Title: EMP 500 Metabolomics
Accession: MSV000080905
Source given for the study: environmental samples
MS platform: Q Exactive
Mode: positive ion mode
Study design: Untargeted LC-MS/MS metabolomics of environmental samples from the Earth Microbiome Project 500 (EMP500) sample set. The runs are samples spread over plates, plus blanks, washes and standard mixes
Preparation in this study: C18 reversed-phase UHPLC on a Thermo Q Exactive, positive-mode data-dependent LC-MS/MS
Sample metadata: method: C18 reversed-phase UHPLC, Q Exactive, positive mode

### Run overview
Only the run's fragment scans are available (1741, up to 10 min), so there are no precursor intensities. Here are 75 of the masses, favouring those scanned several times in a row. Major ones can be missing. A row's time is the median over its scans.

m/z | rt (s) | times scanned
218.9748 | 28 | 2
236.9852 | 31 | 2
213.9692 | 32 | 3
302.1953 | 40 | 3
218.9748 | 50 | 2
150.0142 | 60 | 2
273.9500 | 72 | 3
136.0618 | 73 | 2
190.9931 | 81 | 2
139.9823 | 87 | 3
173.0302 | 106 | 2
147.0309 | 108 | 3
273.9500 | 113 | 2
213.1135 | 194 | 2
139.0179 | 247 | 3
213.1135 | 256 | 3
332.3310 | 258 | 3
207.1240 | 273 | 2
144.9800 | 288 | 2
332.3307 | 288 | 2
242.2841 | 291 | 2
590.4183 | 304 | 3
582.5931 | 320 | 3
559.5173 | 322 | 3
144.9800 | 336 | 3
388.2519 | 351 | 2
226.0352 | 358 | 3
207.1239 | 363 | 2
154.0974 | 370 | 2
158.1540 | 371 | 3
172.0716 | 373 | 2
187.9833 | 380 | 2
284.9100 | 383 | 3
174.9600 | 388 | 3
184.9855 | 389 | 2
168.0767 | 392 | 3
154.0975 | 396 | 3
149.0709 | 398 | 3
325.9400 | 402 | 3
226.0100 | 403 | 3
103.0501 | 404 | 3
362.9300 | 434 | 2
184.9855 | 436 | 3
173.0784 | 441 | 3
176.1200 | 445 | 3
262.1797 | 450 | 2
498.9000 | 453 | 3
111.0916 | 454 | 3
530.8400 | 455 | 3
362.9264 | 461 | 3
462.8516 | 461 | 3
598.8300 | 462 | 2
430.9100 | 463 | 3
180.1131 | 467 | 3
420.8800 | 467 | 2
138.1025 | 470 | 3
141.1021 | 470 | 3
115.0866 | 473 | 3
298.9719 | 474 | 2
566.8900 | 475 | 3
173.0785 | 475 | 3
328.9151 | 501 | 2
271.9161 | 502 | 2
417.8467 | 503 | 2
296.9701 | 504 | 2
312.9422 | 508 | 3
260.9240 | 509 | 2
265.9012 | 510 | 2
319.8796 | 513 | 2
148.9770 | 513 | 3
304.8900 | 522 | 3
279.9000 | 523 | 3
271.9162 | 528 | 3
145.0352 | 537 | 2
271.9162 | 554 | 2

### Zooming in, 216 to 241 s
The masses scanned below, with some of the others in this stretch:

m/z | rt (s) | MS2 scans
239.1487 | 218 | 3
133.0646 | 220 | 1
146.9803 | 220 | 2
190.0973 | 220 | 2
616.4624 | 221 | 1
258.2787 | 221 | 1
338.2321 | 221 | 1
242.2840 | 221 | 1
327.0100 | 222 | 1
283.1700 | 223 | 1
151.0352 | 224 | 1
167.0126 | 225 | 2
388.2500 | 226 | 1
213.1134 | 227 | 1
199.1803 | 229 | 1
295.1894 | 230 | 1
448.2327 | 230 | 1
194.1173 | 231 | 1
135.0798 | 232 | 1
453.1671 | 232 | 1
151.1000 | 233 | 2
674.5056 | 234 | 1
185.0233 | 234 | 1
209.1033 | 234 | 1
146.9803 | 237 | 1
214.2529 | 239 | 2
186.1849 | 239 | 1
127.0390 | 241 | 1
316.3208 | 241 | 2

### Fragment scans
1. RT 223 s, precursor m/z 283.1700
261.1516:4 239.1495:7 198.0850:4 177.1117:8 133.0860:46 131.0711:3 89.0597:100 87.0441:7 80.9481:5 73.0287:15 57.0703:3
Low-mass fragments fit 89.0597 C4H9O2+, 87.0441 C4H7O2+, 73.0287 C3H5O2+. No confident formula. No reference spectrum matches.

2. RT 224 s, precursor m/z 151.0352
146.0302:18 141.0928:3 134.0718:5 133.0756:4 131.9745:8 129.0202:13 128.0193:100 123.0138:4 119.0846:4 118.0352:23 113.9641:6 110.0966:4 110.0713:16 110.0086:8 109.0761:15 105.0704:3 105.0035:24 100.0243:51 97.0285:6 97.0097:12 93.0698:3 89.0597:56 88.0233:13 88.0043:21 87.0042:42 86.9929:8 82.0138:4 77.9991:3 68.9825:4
Reads as magnesium adduct ion (MgC5H7N2O2+). A better scan would help confirm this.

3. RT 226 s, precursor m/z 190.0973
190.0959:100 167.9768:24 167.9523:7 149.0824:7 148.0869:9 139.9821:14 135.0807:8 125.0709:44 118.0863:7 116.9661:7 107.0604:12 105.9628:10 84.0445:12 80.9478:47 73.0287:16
Mass differences fit C2H2O to 148.0869. Low-mass fragments fit 107.0604 C6H7N2+, 84.0445 C4H6NO+. No confident formula. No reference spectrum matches.

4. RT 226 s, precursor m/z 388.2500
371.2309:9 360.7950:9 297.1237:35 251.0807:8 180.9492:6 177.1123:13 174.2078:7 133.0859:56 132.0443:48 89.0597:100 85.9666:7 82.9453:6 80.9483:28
Low-mass fragments fit 89.0597 C4H9O2+. Ranked ion formulas (unconfirmed): C20H38NO4S+ 0.12. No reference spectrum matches.

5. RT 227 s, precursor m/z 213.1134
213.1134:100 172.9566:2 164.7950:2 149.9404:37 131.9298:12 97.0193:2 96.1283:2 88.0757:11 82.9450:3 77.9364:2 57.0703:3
Reads as inorganic or metal-containing ion.

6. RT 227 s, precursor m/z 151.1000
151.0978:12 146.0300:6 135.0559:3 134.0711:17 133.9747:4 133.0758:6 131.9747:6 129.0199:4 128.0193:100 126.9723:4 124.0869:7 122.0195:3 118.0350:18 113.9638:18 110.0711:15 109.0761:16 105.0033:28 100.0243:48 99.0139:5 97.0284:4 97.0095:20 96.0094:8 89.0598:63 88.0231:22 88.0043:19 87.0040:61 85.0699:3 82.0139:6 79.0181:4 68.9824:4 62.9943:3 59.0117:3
No confident formula. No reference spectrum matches.

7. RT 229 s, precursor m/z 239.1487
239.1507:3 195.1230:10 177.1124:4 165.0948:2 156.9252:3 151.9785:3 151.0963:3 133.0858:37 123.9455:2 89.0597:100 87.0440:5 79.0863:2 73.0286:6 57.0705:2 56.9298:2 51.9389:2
Likely pentaethylene glycol, OCCOCCOCCOCCOCCO (C10H22O6, [M+H]+).
Structure candidates for C10H22O6 [M+H]+, most likely first:
  pentaethylene glycol, OCCOCCOCCOCCOCCO 0.86
  not listed 0.14
Annotated peaks:
  239.1507 C10H23O6+ (precursor)
  195.1230 C8H19O5+ loss of C2H4O
  133.0858 C6H13O3+ (piece *CCOCCOCCO)
  89.0597 C4H9O2+ (piece *CCOCCO)
  87.0440 C4H7O2+
  73.0286 C3H5O2+

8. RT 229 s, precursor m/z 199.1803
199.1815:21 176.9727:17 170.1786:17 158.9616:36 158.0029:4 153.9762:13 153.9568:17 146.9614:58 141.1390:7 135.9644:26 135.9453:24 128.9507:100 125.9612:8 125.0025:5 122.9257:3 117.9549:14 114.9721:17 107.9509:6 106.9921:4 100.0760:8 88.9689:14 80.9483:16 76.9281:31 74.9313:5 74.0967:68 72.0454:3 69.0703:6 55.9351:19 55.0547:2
Tentative composition C11H23N2O+. Some main peaks are unassigned, so the spectrum may be mixed.

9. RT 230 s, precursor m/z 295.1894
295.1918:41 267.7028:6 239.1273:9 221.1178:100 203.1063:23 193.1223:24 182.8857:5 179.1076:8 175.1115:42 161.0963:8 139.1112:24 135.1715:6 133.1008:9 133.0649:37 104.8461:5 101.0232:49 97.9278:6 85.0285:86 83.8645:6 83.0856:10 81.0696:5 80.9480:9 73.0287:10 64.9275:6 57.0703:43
Likely formula C17H26O4 ([M+H]+, ion C17H27O4+).
Annotated peaks:
  295.1918 C17H27O4+ (precursor)
  239.1273 C13H19O4+ loss of C4H8
  221.1178 C13H17O3+ loss of C4H10O
  193.1223 C12H17O2+
  179.1076 C11H15O2+
  175.1115 C12H15O+
  161.0963 C11H13O+
  139.1112 C9H15O+
  133.1008 C10H13+
  133.0649 C9H9O+
  101.0232 C4H5O3+
  85.0285 C4H5O2+
  83.0856 C6H11+
  81.0696 C6H9+
  73.0287 C3H5O2+
  57.0703 C4H9+

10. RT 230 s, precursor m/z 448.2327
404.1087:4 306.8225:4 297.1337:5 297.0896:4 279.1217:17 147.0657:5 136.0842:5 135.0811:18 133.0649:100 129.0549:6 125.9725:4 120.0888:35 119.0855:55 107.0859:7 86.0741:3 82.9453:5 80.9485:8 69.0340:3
Likely formula C24H30O7 ([M+NH4]+, ion C24H34NO7+).
Annotated peaks:
  297.1337 C15H21O6+
  279.1217 C15H19O5+
  147.0657 C6H11O4+
  135.0811 C9H11O+
  133.0649 C9H9O+
  129.0549 C6H9O3+
  119.0855 C9H11+
  107.0859 C8H11+

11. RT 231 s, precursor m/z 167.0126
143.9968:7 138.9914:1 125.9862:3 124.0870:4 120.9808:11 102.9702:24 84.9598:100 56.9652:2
Reads as calcium adduct ion (CaC5H7N2O2+).

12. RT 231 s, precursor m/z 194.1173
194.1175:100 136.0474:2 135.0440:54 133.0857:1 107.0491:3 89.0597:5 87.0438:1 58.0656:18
Likely formula C11H16NO2 ([M]+, ion C11H16NO2+).
Structure candidates for C11H16NO2 [M]+, most likely first:
  (4-carboxyphenyl)methyl-trimethylazanium, C[N+](C)(C)Cc1ccc(C(=O)O)cc1 0.57
  (3-carboxyphenyl)methyl-trimethylazanium, C[N+](C)(C)Cc1cccc(C(=O)O)c1 0.06
  not listed 0.37
Annotated peaks:
  194.1175 C11H16NO2+ (precursor)
  135.0440 C8H7O2+ loss of C3H9N
  107.0491 C7H7O+ loss of C4H9NO
  58.0656 C3H8N+

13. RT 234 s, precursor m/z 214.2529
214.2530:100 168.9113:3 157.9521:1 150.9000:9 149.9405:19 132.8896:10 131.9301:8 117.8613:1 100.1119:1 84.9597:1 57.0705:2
Tentative composition C14H32N+.

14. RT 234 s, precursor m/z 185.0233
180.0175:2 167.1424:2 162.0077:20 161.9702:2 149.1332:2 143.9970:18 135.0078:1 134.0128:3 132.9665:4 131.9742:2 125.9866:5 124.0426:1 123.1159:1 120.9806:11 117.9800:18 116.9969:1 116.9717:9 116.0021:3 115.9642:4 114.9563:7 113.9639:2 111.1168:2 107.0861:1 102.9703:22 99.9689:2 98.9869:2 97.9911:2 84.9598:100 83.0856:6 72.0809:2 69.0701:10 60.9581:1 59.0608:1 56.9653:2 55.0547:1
Reads as calcium adduct ion (CaC5H9N2O3+).

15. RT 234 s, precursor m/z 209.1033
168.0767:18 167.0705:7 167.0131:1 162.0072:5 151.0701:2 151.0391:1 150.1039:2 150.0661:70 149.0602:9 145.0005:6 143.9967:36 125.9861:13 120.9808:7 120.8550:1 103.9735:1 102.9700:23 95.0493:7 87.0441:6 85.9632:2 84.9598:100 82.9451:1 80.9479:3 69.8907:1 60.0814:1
Tentative composition C9H13N4O2+. Another ion of the same compound would help confirm this. Some main peaks are unassigned, so the spectrum may be mixed.

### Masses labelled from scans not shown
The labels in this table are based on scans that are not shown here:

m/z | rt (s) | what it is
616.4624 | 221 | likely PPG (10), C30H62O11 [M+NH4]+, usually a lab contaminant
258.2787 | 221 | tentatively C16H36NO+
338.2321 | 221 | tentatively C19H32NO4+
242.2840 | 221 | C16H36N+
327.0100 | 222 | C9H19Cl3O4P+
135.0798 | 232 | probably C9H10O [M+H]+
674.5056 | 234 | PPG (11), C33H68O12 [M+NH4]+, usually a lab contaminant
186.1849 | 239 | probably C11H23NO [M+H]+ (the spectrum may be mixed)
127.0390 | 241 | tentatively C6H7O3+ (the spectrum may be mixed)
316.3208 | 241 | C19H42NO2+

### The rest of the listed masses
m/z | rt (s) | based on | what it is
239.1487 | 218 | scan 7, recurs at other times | likely pentaethylene glycol, C10H22O6 [M+H]+, usually a lab contaminant (perhaps background, or a peak's tail)
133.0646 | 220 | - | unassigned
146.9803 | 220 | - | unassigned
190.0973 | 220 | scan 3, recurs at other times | unassigned (perhaps background, or a peak's tail)
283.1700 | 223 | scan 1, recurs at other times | unassigned (perhaps background, or a peak's tail)
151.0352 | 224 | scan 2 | probably a magnesium adduct ion
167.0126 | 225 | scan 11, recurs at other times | probably a calcium adduct ion (perhaps background, or a peak's tail)
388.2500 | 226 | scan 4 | unassigned
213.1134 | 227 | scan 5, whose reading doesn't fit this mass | unassigned
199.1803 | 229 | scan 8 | tentatively C11H23N2O+ (the spectrum may be mixed)
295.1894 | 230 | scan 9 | probably C17H26O4 [M+H]+
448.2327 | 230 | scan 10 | probably C24H30O7 [M+NH4]+
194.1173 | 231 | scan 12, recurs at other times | probably C11H16NO2 [M]+ (perhaps background, or a peak's tail)
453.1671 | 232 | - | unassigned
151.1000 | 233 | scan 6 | unassigned
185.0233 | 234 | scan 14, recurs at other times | probably a calcium adduct ion (perhaps background, or a peak's tail)
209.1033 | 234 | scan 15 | tentatively C9H13N4O2+ (the spectrum may be mixed)
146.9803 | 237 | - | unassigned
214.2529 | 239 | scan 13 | tentatively C14H32N+